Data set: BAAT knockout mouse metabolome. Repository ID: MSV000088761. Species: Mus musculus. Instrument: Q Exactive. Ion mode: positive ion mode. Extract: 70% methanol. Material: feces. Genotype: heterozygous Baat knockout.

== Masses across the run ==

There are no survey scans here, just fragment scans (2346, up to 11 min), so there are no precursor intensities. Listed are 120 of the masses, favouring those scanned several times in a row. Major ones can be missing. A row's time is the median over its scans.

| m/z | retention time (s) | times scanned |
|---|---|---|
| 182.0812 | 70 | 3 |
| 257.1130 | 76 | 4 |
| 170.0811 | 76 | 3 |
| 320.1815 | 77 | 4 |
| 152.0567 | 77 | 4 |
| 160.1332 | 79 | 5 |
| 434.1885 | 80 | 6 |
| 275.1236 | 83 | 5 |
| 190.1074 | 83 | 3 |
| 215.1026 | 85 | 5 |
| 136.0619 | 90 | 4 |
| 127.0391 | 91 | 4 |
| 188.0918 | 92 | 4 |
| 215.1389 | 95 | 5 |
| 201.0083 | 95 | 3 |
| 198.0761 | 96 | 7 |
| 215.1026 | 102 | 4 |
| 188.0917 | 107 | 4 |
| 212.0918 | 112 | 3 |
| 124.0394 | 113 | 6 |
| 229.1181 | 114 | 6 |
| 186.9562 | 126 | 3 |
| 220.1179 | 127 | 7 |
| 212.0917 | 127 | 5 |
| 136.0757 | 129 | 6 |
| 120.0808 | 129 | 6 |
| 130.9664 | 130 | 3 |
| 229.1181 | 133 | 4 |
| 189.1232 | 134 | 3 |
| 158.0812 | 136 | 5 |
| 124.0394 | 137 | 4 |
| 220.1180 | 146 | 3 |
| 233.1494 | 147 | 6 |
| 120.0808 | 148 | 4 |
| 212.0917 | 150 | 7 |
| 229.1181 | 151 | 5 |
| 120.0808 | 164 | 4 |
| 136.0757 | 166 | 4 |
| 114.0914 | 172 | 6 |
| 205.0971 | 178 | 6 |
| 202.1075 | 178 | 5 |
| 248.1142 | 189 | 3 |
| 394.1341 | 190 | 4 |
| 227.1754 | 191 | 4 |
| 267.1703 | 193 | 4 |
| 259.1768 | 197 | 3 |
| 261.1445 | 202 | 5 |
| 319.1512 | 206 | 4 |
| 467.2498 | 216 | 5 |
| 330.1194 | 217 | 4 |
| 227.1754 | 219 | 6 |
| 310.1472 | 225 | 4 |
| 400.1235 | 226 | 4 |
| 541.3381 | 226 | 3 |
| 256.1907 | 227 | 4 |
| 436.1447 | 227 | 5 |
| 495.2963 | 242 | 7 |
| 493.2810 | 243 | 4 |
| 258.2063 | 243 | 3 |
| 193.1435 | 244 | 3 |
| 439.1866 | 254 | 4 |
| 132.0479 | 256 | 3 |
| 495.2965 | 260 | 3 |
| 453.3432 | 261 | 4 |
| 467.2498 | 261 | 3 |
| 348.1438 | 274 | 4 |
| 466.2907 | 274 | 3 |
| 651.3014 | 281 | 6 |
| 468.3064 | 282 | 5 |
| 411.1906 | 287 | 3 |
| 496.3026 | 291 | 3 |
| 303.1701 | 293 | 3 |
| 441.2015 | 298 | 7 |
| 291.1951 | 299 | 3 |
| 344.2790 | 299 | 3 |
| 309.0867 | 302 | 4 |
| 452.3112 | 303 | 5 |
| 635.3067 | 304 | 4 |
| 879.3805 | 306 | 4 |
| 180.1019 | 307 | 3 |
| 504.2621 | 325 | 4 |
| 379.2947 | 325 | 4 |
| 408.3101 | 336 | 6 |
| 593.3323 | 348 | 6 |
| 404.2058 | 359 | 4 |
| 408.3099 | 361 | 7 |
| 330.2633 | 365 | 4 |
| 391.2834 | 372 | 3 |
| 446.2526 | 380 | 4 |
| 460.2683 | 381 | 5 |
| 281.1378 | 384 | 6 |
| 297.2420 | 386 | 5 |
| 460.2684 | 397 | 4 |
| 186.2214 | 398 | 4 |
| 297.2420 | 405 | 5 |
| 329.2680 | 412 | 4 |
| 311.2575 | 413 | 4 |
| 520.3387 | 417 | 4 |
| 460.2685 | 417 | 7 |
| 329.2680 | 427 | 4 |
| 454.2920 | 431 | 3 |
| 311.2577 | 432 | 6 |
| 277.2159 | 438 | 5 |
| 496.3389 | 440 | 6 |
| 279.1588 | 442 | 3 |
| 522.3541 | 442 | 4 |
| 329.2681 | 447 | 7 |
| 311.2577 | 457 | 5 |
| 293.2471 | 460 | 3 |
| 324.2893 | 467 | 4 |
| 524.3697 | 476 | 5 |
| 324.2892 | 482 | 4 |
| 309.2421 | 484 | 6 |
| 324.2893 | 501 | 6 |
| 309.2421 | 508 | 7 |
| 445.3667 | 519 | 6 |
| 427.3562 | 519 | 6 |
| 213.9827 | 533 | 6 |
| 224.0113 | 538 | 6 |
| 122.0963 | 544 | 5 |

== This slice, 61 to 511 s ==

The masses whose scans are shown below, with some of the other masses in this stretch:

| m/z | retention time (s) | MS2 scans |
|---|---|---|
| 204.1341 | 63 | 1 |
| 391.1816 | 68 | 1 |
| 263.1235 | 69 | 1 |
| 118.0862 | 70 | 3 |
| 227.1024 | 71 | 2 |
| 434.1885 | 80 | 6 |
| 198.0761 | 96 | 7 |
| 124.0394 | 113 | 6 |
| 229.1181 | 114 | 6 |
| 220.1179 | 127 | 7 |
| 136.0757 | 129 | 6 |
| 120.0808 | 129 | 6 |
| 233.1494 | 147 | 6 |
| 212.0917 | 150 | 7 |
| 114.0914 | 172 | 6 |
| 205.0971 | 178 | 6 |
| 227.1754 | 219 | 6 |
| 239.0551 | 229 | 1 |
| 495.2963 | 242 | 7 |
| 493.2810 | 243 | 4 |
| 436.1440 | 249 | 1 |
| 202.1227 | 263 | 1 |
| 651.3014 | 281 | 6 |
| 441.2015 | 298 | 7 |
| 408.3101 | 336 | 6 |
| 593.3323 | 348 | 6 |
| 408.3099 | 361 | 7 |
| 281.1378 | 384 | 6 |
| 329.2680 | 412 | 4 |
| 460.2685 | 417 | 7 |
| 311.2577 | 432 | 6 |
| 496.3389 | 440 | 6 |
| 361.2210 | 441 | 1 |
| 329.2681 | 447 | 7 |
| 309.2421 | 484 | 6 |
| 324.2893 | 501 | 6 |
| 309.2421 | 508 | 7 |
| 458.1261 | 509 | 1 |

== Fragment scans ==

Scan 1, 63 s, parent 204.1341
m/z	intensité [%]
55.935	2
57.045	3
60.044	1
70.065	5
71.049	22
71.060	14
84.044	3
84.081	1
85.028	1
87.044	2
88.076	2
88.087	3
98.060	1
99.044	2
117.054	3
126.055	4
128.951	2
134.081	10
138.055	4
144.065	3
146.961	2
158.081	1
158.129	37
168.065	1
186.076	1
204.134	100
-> C8H18N3O3+; most likely C8H17N3O3 as [M+H]+. No structure assigned. Estimated probability 0.92.
Candidates for C8H17N3O3 [M+H]+, with the chance of each:
CN=C(NC)NCCCC(O)C(=O)O (in silico), p=22%
none of these, p=78%
Peak assignments:
57.045 = C2H5N2+
70.065 = C4H8N+
71.049 = C4H7O+
71.060 = C3H7N2+
84.044 = C4H6NO+
87.044 = C4H7O2+
88.076 = C4H10NO+
88.087 = C3H10N3+
99.044 = C5H7O2+
117.054 = C5H9O3+ (C3H9N3 lost)
126.055 = C6H8NO2+
134.081 = C5H12NO3+ (C3H6N2 lost)
144.065 = C6H10NO3+ (C2H8N2 lost)
158.129 = C7H16N3O+ (CH2O2 lost)
204.134 = precursor

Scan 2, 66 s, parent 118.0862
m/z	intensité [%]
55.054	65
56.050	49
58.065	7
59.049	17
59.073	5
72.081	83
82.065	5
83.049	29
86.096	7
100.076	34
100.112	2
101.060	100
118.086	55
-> Composition C5H12NO2+; not identified further. Estimated probability 1.00. Likely class: Fatty Acyls.
Peak assignments:
55.054 = C4H7+ (CH5NO2 lost)
56.050 = C3H6N+ (C2H6O2 lost)
58.065 = C3H8N+ (C2H4O2 lost)
59.049 = C3H7O+ (C2H5NO lost)
72.081 = C4H10N+ (CH2O2 lost)
82.065 = C5H8N+ (2 H2O lost)
83.049 = C5H7O+ (H2O + NH3 lost)
100.076 = C5H10NO+ (H2O lost)
101.060 = C5H9O2+ (NH3 lost)
118.086 = precursor

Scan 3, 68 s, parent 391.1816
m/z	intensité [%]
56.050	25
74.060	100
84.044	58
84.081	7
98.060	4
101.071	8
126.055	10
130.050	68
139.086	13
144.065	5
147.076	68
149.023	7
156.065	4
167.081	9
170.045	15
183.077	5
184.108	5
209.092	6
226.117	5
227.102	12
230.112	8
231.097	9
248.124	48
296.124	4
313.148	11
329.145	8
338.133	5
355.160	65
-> C15H27N4O8+; most likely C15H26N4O8 as [M+H]+. No structure assigned. Estimated probability 0.99.
Peak assignments:
56.050 = C3H6N+
74.060 = C3H8NO+
84.044 = C4H6NO+
84.081 = C5H10N+
98.060 = C5H8NO+
101.071 = C4H9N2O+
126.055 = C6H8NO2+
130.050 = C5H8NO3+
139.086 = C7H11N2O+
144.065 = C6H10NO3+
147.076 = C5H11N2O3+
149.023 = C8H5O3+
156.065 = C7H10NO3+
167.081 = C8H11N2O2+
170.045 = C7H8NO4+
183.077 = C8H11N2O3+
184.108 = C8H14N3O2+
209.092 = C10H13N2O3+
226.117 = C10H16N3O3+
227.102 = C10H15N2O4+
230.112 = C9H16N3O4+
231.097 = C9H15N2O5+
248.124 = C9H18N3O5+
296.124 = C13H18N3O5+
329.145 = C13H21N4O6+ (C2H6O2 lost)
338.133 = C15H20N3O6+ (2 H2O + NH3 lost)
355.160 = C15H23N4O6+ (2 H2O lost)

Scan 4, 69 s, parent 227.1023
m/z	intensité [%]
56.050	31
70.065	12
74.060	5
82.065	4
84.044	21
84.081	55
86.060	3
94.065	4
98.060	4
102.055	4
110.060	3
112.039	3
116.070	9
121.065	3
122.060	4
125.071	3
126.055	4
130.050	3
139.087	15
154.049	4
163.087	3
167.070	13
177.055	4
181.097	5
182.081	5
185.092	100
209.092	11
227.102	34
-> Composition C10H15N2O4+; not identified further. Estimated probability 0.99. Likely class: Carboxylic acids and derivatives.
Peak assignments:
56.050 = C3H6N+
70.065 = C4H8N+
74.060 = C3H8NO+
82.065 = C5H8N+
84.044 = C4H6NO+
84.081 = C5H10N+
94.065 = C6H8N+
116.070 = C5H10NO2+
139.087 = C7H11N2O+ (C3H4O3 lost)
154.049 = C7H8NO3+ (C3H7NO lost)
167.070 = C9H11O3+ (CH4N2O lost)
181.097 = C9H13N2O2+ (CH2O2 lost)
182.081 = C9H12NO3+ (CH3NO lost)
185.092 = C8H13N2O3+ (C2H2O lost)
209.092 = C10H13N2O3+ (H2O lost)
227.102 = precursor

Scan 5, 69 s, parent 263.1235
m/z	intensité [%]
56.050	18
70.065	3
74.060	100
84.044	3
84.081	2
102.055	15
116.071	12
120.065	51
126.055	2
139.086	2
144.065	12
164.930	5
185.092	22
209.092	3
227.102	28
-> C10H19N2O6+; most likely C10H18N2O6 as [M+H]+. No structure assigned. Estimated probability 1.00. Likely class: Carboxylic acids and derivatives.
Candidates for C10H18N2O6 [M+H]+, with the chance of each:
CC(=O)NC(C(=O)NC(C(=O)O)C(C)O)C(C)O (in silico), p=11%
none of these, p=89%
Peak assignments:
56.050 = C3H6N+
74.060 = C3H8NO+
102.055 = C4H8NO2+
116.071 = C5H10NO2+
120.065 = C4H10NO3+
144.065 = C6H10NO3+
185.092 = C8H13N2O3+ (C2H6O3 lost)
227.102 = C10H15N2O4+ (2 H2O lost)

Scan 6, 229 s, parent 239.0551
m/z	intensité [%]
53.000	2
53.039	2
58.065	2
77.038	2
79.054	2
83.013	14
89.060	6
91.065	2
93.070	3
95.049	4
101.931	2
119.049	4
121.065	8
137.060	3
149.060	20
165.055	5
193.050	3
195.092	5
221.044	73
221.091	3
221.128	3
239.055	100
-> C11H11O6+; most likely C11H10O6 as [M+H]+. No structure assigned. Estimated probability 0.96.
Peak assignments:
83.013 = C4H3O2+
93.070 = C7H9+
95.049 = C6H7O+
119.049 = C8H7O+
121.065 = C8H9O+
149.060 = C9H9O2+ (C2H2O4 lost)
165.055 = C9H9O3+ (C2H2O3 lost)
193.050 = C10H9O4+ (CH2O2 lost)
221.044 = C11H9O5+ (H2O lost)
239.055 = precursor

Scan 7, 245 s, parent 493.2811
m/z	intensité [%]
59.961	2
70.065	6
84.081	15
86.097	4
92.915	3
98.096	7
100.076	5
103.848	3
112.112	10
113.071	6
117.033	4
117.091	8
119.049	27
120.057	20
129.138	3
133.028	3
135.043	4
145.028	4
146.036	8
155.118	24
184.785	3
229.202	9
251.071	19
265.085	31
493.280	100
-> Best ion formula, uncertain: C28H37N4O4+. Estimated probability 0.77.
Peak assignments:
70.065 = C4H8N+
84.081 = C5H10N+
86.097 = C5H12N+
98.096 = C6H12N+
100.076 = C5H10NO+
112.112 = C7H14N+
113.071 = C5H9N2O+
117.033 = C8H5O+
117.091 = C6H13O2+
119.049 = C8H7O+
120.057 = C8H8O+•
129.138 = C7H17N2+
133.028 = C8H5O2+
135.043 = C8H7O2+
145.028 = C9H5O2+
146.036 = C9H6O2+•
155.118 = C8H15N2O+
229.202 = C11H25N4O+
251.071 = C16H11O3+
265.085 = C17H13O3+
493.280 = precursor

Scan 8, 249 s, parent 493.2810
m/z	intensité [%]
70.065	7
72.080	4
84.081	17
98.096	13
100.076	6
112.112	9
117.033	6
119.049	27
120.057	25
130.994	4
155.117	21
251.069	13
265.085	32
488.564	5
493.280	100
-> C28H37N4O4+; most likely C28H36N4O4 as [M+H]+. No structure assigned. Estimated probability 0.74.
Candidates for C28H36N4O4 [M+H]+, with the chance of each:
O=C1C2c3cc(ccc3OC2c2ccc(O)cc2)C2CC(O)=NCCCN1CCCCNCCCN2, p=24%
O=C1CC2NCCCNCCCCN(CCCN1)C(=O)C=Cc1ccc(O)c(c1)Oc1ccc2cc1, p=20%
O=C1CC2NCCCNCCCCN(CCCN1)C(=O)C1c3c(cccc32)OC1c1ccc(O)cc1, p=6%
O=C1CC2NCCCCNCCCN(CCCN1)C(=O)C1c3cc2ccc3OC1c1ccc(O)cc1, p=3%
none of these, p=47%
Peak assignments:
70.065 = C4H8N+
72.080 = C4H10N+
84.081 = C5H10N+
98.096 = C6H12N+
100.076 = C5H10NO+
112.112 = C7H14N+
117.033 = C8H5O+
119.049 = C8H7O+
120.057 = C8H8O+•
155.117 = C8H15N2O+
251.069 = C16H11O3+
265.085 = C17H13O3+
493.280 = precursor

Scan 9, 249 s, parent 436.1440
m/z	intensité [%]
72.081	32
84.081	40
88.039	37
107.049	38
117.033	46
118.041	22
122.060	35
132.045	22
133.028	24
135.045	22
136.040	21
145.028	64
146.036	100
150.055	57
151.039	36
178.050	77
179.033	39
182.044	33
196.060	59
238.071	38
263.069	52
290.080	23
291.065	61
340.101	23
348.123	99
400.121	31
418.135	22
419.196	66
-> C17H26NO12+; most likely C17H25NO12 as [M+H]+. No structure assigned. This scan alone may not settle the call. Estimated probability 0.93.
Candidates for C17H25NO12 [M+H]+, with the chance of each:
CC(=O)NC1C(O)CC(O)(C(=O)O)OC1C(OC(C)=O)C(COC(C)=O)OC(C)=O, p=42%
CC(=O)NC1C(OC(C)=O)CC(O)(C(=O)O)OC1C(OC(C)=O)C(O)COC(C)=O, p=20%
CC(=O)NC1C(OC(C)=O)CC(O)(C(=O)O)OC1C(O)C(COC(C)=O)OC(C)=O, p=5%
none of these, p=33%
Peak assignments:
72.081 = C4H10N+
84.081 = C5H10N+
88.039 = C3H6NO2+
107.049 = C7H7O+
117.033 = C8H5O+
118.041 = C8H6O+•
122.060 = C7H8NO+
132.045 = C8H6NO+
133.028 = C8H5O2+
135.045 = C8H7O2+
136.040 = C7H6NO2+
145.028 = C9H5O2+
146.036 = C9H6O2+•
150.055 = C8H8NO2+
151.039 = C8H7O3+
178.050 = C9H8NO3+
179.033 = C9H7O4+
182.044 = C8H8NO4+
196.060 = C9H10NO4+
238.071 = C11H12NO5+
340.101 = C15H18NO8+
418.135 = C17H24NO11+ (H2O lost)

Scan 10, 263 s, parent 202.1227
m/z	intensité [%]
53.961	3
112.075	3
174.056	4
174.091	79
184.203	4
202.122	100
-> C13H16NO+; most likely C13H15NO as [M+H]+. No structure assigned. Estimated probability 0.91.
Peak assignments:
112.075 = C6H10NO+ (C7H6 lost)
174.091 = C11H12NO+ (C2H4 lost)
202.122 = precursor

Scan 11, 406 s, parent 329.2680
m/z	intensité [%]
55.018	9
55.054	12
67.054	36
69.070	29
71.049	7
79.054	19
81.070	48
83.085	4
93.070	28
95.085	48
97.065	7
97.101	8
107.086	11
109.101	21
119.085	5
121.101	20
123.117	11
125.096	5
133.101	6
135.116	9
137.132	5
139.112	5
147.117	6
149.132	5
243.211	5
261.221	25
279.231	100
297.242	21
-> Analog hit: FA 18:1;O methyl ester | [M+H-H2O]+ | delta +34.0055 | +H2O2. 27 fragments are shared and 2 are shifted. That gives C19H37O4+. Treat the relationship as a lead only.
Peak assignments:
55.054 = C4H7+
67.054 = C5H7+
69.070 = C5H9+
79.054 = C6H7+
81.070 = C6H9+
83.085 = C6H11+
93.070 = C7H9+
95.085 = C7H11+
97.065 = C6H9O+
97.101 = C7H13+
107.086 = C8H11+
109.101 = C8H13+
119.085 = C9H11+
121.101 = C9H13+
123.117 = C9H15+
125.096 = C8H13O+
133.101 = C10H13+
135.116 = C10H15+
137.132 = C10H17+
139.112 = C9H15O+
147.117 = C11H15+
149.132 = C11H17+
279.231 = C18H31O2+
297.242 = C18H33O3+ (CH4O lost)

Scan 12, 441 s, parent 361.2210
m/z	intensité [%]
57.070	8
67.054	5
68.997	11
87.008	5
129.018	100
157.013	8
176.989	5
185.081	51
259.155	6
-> [M+H]+, C18H32O7, CCCCOC(=O)CC(O)(CC(=O)OCCCC)C(=O)OCCCC, Tributyl citrate [level 2]. (Organic acids and derivatives > Carboxylic acids and derivatives).
Peak assignments:
57.070 = C4H9+
68.997 = C3HO2+
87.008 = C3H3O3+
129.018 = C5H5O4+
157.013 = C6H5O5+
185.081 = C9H13O4+

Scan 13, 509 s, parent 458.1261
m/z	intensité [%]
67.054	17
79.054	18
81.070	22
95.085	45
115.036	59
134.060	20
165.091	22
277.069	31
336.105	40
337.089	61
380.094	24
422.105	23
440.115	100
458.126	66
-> C17H25NNaO12+; most likely C17H25NO12 as [M+Na]+. No structure assigned. This ion alone may not settle the call. Estimated probability 0.88.
Peak assignments:
67.054 = C5H7+
79.054 = C6H7+
81.070 = C6H9+
95.085 = C7H11+
115.036 = C3H8NaO3+
134.060 = C8H8NO+
165.091 = C10H13O2+
277.069 = C14H13O6+
336.105 = C14H19NNaO7+
337.089 = C14H18NaO8+
380.094 = C15H19NNaO9+ (C2H6O3 lost)
440.115 = C17H23NNaO11+ (H2O lost)
458.126 = precursor

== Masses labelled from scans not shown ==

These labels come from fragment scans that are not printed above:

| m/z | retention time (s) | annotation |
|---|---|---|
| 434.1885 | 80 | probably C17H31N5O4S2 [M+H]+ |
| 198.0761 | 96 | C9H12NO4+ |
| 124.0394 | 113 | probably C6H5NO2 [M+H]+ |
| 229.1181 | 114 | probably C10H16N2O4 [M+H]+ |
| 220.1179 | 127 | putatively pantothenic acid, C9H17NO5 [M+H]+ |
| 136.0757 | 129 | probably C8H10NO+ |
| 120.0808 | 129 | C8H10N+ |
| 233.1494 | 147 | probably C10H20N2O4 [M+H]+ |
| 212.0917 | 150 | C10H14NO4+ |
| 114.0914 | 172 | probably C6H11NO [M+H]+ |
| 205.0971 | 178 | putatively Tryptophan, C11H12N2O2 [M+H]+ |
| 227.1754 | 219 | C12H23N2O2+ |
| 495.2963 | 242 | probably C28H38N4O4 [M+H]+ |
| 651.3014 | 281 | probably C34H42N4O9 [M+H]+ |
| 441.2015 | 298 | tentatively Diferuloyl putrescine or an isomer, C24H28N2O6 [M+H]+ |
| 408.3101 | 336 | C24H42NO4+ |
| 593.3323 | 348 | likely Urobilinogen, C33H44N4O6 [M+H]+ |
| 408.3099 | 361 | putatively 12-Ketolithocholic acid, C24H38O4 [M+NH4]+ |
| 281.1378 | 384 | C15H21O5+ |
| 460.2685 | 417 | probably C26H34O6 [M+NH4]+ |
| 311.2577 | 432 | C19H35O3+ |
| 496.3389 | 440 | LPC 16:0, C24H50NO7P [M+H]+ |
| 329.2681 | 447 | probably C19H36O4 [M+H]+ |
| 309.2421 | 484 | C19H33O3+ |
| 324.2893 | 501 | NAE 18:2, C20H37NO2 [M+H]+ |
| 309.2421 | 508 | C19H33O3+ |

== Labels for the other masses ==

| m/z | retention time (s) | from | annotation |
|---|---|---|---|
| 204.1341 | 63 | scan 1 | probably C8H17N3O3 [M+H]+ |
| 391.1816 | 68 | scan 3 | probably C15H26N4O8 [M+H]+ |
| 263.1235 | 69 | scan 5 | probably C10H18N2O6 [M+H]+ |
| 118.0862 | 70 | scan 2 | C5H12NO2+ |
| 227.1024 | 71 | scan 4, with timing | probably [M+H-2H2O]+ of the molecule that gives 263.1235 (C10H18N2O6) |
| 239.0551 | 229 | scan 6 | probably C11H10O6 [M+H]+ |
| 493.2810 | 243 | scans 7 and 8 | probably C28H36N4O4 [M+H]+ |
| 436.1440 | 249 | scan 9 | probably C17H25NO12 [M+H]+ |
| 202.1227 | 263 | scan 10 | probably C13H15NO [M+H]+ |
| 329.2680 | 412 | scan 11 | C19H37O4+ |
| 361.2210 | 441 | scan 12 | putatively Tributyl citrate, C18H32O7 [M+H]+, usually a lab contaminant |
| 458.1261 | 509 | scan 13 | probably C17H25NO12 [M+Na]+ |

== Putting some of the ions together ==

- At 69 s, 2 masses probably come from one molecule, C10H18N2O6: 263.1235 [M+H]+ and 227.1024 [M+H-2H2O]+.